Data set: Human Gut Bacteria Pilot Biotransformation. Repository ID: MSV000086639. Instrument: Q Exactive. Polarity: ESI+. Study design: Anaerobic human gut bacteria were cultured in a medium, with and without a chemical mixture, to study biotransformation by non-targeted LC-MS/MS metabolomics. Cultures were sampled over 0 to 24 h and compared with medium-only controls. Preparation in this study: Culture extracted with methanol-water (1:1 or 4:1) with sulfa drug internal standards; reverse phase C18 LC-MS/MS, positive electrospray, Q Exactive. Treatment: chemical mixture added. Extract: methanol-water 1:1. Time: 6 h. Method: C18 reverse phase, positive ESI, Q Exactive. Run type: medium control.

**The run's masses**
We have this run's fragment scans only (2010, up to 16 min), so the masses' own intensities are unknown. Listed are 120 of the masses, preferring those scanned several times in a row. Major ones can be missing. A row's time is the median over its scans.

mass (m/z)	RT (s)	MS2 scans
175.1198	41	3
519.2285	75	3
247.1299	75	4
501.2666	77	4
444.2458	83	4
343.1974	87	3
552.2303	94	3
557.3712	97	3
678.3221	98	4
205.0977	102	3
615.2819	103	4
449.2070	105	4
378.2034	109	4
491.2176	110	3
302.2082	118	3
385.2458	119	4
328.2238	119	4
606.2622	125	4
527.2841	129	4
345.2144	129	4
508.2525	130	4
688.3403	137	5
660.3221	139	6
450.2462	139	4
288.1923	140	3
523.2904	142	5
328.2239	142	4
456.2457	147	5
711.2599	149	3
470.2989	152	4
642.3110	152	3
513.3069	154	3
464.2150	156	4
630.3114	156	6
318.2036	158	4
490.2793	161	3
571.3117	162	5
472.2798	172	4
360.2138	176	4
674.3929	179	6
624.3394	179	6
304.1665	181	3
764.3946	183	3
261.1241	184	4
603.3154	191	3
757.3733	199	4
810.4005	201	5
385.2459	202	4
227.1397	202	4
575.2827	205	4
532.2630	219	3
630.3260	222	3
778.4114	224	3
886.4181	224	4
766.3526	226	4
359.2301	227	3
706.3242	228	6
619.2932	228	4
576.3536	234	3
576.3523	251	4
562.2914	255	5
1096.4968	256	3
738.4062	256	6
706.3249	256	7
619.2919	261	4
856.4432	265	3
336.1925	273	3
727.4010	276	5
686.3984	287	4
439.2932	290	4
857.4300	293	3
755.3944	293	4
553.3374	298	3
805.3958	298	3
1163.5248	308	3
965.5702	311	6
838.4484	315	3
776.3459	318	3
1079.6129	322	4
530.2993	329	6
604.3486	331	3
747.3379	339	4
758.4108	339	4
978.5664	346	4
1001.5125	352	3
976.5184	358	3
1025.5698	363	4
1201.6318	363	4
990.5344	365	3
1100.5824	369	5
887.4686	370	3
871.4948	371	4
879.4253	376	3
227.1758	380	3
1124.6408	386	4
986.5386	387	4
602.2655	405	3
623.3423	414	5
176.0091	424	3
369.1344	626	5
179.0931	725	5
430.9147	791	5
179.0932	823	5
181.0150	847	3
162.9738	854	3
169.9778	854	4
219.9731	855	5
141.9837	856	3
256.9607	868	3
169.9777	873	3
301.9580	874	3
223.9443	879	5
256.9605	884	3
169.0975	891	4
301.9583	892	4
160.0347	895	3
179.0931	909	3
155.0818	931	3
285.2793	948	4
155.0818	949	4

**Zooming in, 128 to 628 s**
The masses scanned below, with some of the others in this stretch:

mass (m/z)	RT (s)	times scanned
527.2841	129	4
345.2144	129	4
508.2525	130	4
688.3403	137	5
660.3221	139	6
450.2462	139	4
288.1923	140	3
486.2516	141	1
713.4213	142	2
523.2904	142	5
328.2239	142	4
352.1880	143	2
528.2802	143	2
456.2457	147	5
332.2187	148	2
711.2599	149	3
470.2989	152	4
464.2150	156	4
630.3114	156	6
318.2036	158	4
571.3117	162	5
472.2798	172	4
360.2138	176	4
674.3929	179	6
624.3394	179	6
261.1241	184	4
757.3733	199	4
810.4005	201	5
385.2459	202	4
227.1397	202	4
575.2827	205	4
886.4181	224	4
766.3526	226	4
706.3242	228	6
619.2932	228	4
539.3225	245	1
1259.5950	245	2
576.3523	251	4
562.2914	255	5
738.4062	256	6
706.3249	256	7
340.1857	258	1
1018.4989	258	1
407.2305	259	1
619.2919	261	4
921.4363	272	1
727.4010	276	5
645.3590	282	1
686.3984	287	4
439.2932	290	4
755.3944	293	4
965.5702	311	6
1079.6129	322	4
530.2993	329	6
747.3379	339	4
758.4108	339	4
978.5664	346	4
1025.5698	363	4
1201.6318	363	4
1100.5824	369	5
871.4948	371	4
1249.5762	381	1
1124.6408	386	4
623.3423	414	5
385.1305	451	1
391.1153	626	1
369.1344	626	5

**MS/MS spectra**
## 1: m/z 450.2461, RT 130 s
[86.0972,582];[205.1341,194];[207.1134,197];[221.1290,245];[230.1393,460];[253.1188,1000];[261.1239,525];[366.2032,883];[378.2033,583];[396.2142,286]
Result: Reads as magnesium adduct ion (MgC18H39N4O5Cl+). Estimated probability 0.74.

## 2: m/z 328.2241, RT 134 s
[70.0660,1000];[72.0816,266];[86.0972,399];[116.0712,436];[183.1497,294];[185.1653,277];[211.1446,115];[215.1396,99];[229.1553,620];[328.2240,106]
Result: Likely formula C16H29N3O4 ([M+H]+, ion C16H30N3O4+). Estimated probability 0.99. Likely class: Carboxylic acids and derivatives.
Possible structures for C16H29N3O4 [M+H]+ (probability): Ile-Val-Pro, CCC(C)C(N)C(=O)NC(C(=O)N1CCCC1C(=O)O)C(C)C: 0.14; Leu-Val-Pro, CC(C)CC(N)C(=O)NC(C(=O)N1CCCC1C(=O)O)C(C)C: 0.06; Val-Ile-Pro, CCC(C)C(NC(=O)C(N)C(C)C)C(=O)N1CCCC1C(=O)O: 0.06; something else: 0.74

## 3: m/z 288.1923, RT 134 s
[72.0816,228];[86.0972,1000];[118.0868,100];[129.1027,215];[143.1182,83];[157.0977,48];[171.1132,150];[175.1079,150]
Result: Tentatively Ile-Gly-Val, CCC(C)C(N)C(=O)NCC(=O)NC(C(=O)O)C(C)C or a related isomer (C13H25N3O4, [M+H]+). Estimated probability 0.57.

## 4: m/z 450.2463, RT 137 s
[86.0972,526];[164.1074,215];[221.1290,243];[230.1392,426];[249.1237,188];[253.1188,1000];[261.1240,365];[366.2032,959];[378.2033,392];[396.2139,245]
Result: Reads as magnesium adduct ion (MgC18H39N4O5Cl+). Estimated probability 0.74.

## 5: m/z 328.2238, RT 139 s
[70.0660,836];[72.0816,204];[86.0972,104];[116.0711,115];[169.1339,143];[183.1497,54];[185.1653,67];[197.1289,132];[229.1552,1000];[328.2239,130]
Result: Tentatively Diprotin B, CC(C)CC(NC(=O)C1CCCN1C(=O)C(N)C(C)C)C(=O)O or a related isomer (C16H29N3O4, [M+H]+). Estimated probability 0.52.
Possible structures for C16H29N3O4 [M+H]+ (probability): Diprotin B, CC(C)CC(NC(=O)C1CCCN1C(=O)C(N)C(C)C)C(=O)O: 0.30; CCC(C)C(NC(=O)C1CCCN1C(=O)C(N)C(C)C)C(=O)O: 0.11; something else: 0.59

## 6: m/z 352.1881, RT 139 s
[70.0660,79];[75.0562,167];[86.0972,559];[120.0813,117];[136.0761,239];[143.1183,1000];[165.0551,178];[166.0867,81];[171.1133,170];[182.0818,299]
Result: Tentatively Gly-Ile-Tyr, CCC(C)C(NC(=O)CN)C(=O)NC(Cc1ccc(O)cc1)C(=O)O or a related isomer (C17H25N3O5, [M+H]+). Estimated probability 0.52.
Possible structures for C17H25N3O5 [M+H]+ (probability): Gly-Ile-Tyr, CCC(C)C(NC(=O)CN)C(=O)NC(Cc1ccc(O)cc1)C(=O)O: 0.11; Gly-Leu-Tyr, CC(C)CC(NC(=O)CN)C(=O)NC(Cc1ccc(O)cc1)C(=O)O: 0.08; Leu-Gly-Tyr, CC(C)CC(N)C(=O)NCC(=O)NC(Cc1ccc(O)cc1)C(=O)O: 0.06; Ile-Gly-Tyr, CCC(C)C(N)C(=O)NCC(=O)NC(Cc1ccc(O)cc1)C(=O)O: 0.04; something else: 0.71

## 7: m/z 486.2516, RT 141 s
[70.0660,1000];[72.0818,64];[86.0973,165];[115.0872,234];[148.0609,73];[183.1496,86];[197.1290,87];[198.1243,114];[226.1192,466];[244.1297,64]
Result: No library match. No formula scored well. Fragments with one fitting formula: 148.0609 C5H10NO4+, 115.0872 C5H11N2O+, 86.0973 C5H12N+.

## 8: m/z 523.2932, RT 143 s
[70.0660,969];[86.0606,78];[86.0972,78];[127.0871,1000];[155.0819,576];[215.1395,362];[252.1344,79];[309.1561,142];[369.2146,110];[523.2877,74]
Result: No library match. No formula scored well. Fragments with one fitting formula: 155.0819 C7H11N2O2+, 127.0871 C6H11N2O+, 86.0972 C5H12N+, 86.0606 C4H8NO+.

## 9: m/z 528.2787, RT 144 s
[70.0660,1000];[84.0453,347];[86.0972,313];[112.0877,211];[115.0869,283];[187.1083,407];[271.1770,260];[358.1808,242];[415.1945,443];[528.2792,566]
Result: Ion formula probably C22H38N7O8+. Estimated probability 0.53.

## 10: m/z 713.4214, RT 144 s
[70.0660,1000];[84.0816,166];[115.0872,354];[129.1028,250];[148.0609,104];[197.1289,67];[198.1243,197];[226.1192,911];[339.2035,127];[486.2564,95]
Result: Likely formula C32H56N8O10 ([M+H]+, ion C32H57N8O10+). Estimated probability 0.85.

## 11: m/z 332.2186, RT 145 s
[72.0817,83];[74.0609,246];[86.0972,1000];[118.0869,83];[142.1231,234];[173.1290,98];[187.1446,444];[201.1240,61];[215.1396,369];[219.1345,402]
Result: Tentatively Ile-Thr-Val, CCC(C)C(N)C(=O)NC(C(=O)NC(C(=O)O)C(C)C)C(C)O or a related isomer (C15H29N3O5, [M+H]+). Estimated probability 0.52. Likely class: Polypeptides.
Possible structures for C15H29N3O5 [M+H]+ (probability): Ile-Thr-Val, CCC(C)C(N)C(=O)NC(C(=O)NC(C(=O)O)C(C)C)C(C)O: 0.41; Leu-Thr-Val, CC(C)CC(N)C(=O)NC(C(=O)NC(C(=O)O)C(C)C)C(C)O: 0.07; something else: 0.52

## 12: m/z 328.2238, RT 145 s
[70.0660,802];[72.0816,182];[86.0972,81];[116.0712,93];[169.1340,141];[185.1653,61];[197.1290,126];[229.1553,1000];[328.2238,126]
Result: Tentatively Diprotin B, CC(C)CC(NC(=O)C1CCCN1C(=O)C(N)C(C)C)C(=O)O or a related isomer (C16H29N3O4, [M+H]+). Estimated probability 0.52.
Possible structures for C16H29N3O4 [M+H]+ (probability): Diprotin B, CC(C)CC(NC(=O)C1CCCN1C(=O)C(N)C(C)C)C(=O)O: 0.30; CCC(C)C(NC(=O)C1CCCN1C(=O)C(N)C(C)C)C(=O)O: 0.11; something else: 0.59

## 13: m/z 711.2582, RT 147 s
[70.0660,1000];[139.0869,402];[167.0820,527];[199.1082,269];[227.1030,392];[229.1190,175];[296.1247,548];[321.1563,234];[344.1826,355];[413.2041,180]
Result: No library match. No formula scored well. Fragments with one fitting formula: 167.0820 C8H11N2O2+, 139.0869 C7H11N2O+.

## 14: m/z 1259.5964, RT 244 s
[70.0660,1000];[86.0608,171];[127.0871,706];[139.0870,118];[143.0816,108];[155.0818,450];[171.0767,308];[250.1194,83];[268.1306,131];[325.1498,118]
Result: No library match. No formula scored well. Fragments with one fitting formula: 171.0767 C7H11N2O3+, 155.0818 C7H11N2O2+, 139.0870 C7H11N2O+, 127.0871 C6H11N2O+, 86.0608 C4H8NO+.

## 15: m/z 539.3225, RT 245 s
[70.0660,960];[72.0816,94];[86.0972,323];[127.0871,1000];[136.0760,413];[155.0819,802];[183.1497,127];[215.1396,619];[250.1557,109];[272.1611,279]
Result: Tentatively CCC(C)C(NC(=O)C1CCCN1C(=O)CN)C(=O)NCC(=O)N1CCCC1C(=O)NC(C(=O)O)C(C)C or a related isomer (C25H42N6O7, [M+H]+). Estimated probability 0.51.
Possible structures for C25H42N6O7 [M+H]+ (probability): CCC(C)C(NC(=O)C1CCCN1C(=O)CN)C(=O)NCC(=O)N1CCCC1C(=O)NC(C(=O)O)C(C)C: 0.33; CC(C)CC(NC(=O)C1CCCN1C(=O)CN)C(=O)NCC(=O)N1CCCC1C(=O)NC(C(=O)O)C(C)C (in silico): 0.05; something else: 0.62

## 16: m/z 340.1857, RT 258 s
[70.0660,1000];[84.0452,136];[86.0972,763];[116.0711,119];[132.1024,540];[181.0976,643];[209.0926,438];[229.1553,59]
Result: Tentatively CCC(C)C(NC(=O)C1CCC(=O)N1)C(=O)N1CCCC1C(=O)O or a related isomer (C16H25N3O5, [M+H]+). Estimated probability 0.51.
Possible structures for C16H25N3O5 [M+H]+ (probability): CCC(C)C(NC(=O)C1CCC(=O)N1)C(=O)N1CCCC1C(=O)O: 0.06; CC(C)CC(NC(=O)C1CCCN1C(=O)C1CCC(=O)N1)C(=O)O (in silico): 0.03; CCC(C)C(NC(=O)C1CCCN1C(=O)C1CCC(=O)N1)C(=O)O (in silico): 0.03; something else: 0.88

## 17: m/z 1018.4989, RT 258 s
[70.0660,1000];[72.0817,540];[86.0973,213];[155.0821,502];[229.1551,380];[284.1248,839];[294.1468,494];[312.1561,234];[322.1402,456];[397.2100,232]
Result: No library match. No formula scored well. Fragments with one fitting formula: 155.0821 C7H11N2O2+, 86.0973 C5H12N+, 70.0660 C4H8N+.

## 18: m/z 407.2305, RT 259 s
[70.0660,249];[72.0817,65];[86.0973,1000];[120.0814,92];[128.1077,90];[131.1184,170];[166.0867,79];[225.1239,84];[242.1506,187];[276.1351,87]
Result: Tentatively Leu-Gln-Phe, CC(C)CC(N)C(=O)NC(CCC(N)=O)C(=O)NC(Cc1ccccc1)C(=O)O or a related isomer (C20H30N4O5, [M+H]+). Estimated probability 0.52.

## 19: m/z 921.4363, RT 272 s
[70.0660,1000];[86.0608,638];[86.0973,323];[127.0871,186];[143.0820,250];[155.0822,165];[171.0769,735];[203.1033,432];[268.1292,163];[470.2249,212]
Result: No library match. No formula scored well. Fragments with one fitting formula: 171.0769 C7H11N2O3+, 143.0820 C6H11N2O2+, 127.0871 C6H11N2O+, 86.0973 C5H12N+, 86.0608 C4H8NO+.

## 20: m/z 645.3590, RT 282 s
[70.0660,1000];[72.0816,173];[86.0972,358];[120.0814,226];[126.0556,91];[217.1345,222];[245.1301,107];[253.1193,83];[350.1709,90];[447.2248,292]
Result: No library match. No formula scored well. Fragments with one fitting formula: 126.0556 C6H8NO2+, 120.0814 C8H10N+, 86.0972 C5H12N+, 72.0816 C4H10N+.

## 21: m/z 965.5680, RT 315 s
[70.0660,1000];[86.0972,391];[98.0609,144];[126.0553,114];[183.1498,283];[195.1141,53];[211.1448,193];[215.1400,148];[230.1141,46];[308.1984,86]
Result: Ion formula probably C45H77N10O13+. Estimated probability 0.61.
Possible structures for C45H76N10O13 [M+H]+ (probability): CCC(C)C(N)C(=O)N1CCCC1C(=O)N1CCCC1C(=O)NC(CC(C)C)C(=O)NC(C(=O)NC(CCC(N)=O)C(=O)NC(C(=O)N1CCCC1C(=O)NC(C(=O)O)C(C)C)C(C)O)C(C)O: 0.12; something else: 0.88

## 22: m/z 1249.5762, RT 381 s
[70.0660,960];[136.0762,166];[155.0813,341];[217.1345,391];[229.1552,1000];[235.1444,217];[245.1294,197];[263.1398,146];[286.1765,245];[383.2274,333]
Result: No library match. No formula scored well. Fragments with one fitting formula: 136.0762 C8H10NO+.

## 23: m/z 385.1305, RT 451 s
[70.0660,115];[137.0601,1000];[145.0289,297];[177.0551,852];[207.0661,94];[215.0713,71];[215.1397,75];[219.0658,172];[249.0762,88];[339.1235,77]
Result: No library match. No formula scored well. Fragments with one fitting formula: 70.0660 C4H8N+.

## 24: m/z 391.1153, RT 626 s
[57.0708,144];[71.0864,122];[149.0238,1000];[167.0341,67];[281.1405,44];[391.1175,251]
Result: Likely formula C21H20O6 ([M+Na]+, ion C21H20NaO6+). Estimated probability 0.90.
Possible structures for C21H20O6 [M+Na]+ (probability): curcumin, COc1cc(C=CC(=O)CC(=O)C=Cc2ccc(O)c(OC)c2)ccc1O: 0.18; something else: 0.82

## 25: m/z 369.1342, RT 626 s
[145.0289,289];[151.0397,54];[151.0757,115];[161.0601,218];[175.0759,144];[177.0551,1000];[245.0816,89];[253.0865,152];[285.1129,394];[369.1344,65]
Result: Comes out with scan 24, and together they fit one molecule, C21H20O6, as [M+Na]+ there and [M+H]+ here. Neutral formula C21H20O6 ([M+H]+); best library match curcumin, SMILES c1(OC)cc(C=CC(=O)CC(=O)C=Cc2ccc(O)c(OC)c2)ccc1O. Alternative with the same formula: COc1cc(C=CC(=O)C=C(O)C=Cc2ccc(O)c(OC)c2)ccc1O.

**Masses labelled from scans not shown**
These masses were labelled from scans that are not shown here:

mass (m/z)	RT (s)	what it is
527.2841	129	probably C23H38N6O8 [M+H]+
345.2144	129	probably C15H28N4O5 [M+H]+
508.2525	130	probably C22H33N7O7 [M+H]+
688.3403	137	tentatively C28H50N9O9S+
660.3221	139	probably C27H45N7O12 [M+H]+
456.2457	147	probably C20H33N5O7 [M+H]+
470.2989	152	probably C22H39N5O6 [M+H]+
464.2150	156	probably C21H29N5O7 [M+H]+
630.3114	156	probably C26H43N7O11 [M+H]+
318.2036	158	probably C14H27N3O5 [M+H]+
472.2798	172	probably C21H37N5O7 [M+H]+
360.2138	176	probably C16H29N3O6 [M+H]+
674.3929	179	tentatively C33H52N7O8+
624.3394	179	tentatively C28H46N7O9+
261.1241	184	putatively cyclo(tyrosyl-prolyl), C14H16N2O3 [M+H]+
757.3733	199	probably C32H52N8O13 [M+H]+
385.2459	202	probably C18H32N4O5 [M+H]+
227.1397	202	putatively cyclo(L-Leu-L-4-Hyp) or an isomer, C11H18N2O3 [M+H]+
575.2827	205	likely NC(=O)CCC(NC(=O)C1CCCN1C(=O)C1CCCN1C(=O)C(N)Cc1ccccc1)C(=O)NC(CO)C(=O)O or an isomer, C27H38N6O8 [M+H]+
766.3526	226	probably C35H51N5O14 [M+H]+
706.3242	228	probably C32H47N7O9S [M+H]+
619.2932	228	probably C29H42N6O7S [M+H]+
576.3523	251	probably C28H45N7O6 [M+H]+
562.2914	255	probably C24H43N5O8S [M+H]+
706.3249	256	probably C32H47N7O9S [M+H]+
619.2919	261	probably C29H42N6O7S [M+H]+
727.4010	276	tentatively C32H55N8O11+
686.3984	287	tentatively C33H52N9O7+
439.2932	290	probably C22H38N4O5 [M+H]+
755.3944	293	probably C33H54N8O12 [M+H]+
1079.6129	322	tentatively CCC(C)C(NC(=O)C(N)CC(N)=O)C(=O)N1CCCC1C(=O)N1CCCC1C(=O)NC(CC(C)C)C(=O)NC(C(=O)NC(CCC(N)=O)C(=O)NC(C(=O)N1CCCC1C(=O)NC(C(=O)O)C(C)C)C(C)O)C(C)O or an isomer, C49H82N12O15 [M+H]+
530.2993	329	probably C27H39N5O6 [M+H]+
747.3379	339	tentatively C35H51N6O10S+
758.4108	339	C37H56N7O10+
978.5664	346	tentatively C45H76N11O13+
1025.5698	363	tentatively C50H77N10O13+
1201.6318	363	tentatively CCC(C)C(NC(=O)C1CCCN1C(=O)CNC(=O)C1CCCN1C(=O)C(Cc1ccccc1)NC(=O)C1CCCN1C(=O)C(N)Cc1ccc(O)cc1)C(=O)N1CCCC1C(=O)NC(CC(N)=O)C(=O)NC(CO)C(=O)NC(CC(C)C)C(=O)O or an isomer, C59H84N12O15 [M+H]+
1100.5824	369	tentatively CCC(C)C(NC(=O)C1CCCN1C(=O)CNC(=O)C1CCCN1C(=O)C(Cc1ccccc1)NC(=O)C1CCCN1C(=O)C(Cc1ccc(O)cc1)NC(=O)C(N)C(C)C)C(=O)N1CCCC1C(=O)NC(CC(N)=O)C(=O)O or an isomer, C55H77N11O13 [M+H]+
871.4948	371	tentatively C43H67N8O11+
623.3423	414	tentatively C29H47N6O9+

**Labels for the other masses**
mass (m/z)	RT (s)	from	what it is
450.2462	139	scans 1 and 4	probably a magnesium adduct ion
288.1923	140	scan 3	tentatively Ile-Gly-Val or an isomer, C13H25N3O4 [M+H]+
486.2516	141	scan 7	unlabelled
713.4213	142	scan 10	probably C32H56N8O10 [M+H]+
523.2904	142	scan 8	unlabelled
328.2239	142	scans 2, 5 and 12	tentatively Diprotin B or an isomer, C16H29N3O4 [M+H]+
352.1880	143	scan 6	tentatively Gly-Ile-Tyr or an isomer, C17H25N3O5 [M+H]+
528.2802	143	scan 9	tentatively C22H38N7O8+
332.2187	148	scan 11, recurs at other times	tentatively Ile-Thr-Val or an isomer, C15H29N3O5 [M+H]+ (perhaps background, or a peak's tail)
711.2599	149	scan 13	unlabelled
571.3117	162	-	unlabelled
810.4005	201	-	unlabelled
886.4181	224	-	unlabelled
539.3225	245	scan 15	tentatively CCC(C)C(NC(=O)C1CCCN1C(=O)CN)C(=O)NCC(=O)N1CCCC1C(=O)NC(C(=O)O)C(C)C or an isomer, C25H42N6O7 [M+H]+
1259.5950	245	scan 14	unlabelled
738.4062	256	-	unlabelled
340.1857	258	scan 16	tentatively CCC(C)C(NC(=O)C1CCC(=O)N1)C(=O)N1CCCC1C(=O)O or an isomer, C16H25N3O5 [M+H]+
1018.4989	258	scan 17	unlabelled
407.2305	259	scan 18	tentatively Leu-Gln-Phe or an isomer, C20H30N4O5 [M+H]+
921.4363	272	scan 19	unlabelled
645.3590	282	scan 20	unlabelled
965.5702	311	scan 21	tentatively C45H77N10O13+
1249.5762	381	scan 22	unlabelled
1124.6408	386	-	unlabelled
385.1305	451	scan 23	unlabelled
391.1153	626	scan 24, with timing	probably [M+Na]+ of the molecule that gives 369.1344 (putatively curcumin or an isomer)
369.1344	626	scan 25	putatively curcumin or an isomer, C21H20O6 [M+H]+

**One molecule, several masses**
- At 626 s, 2 masses probably come from one molecule, putatively curcumin or an isomer (C21H20O6): 369.1344 [M+H]+ and 391.1153 [M+Na]+.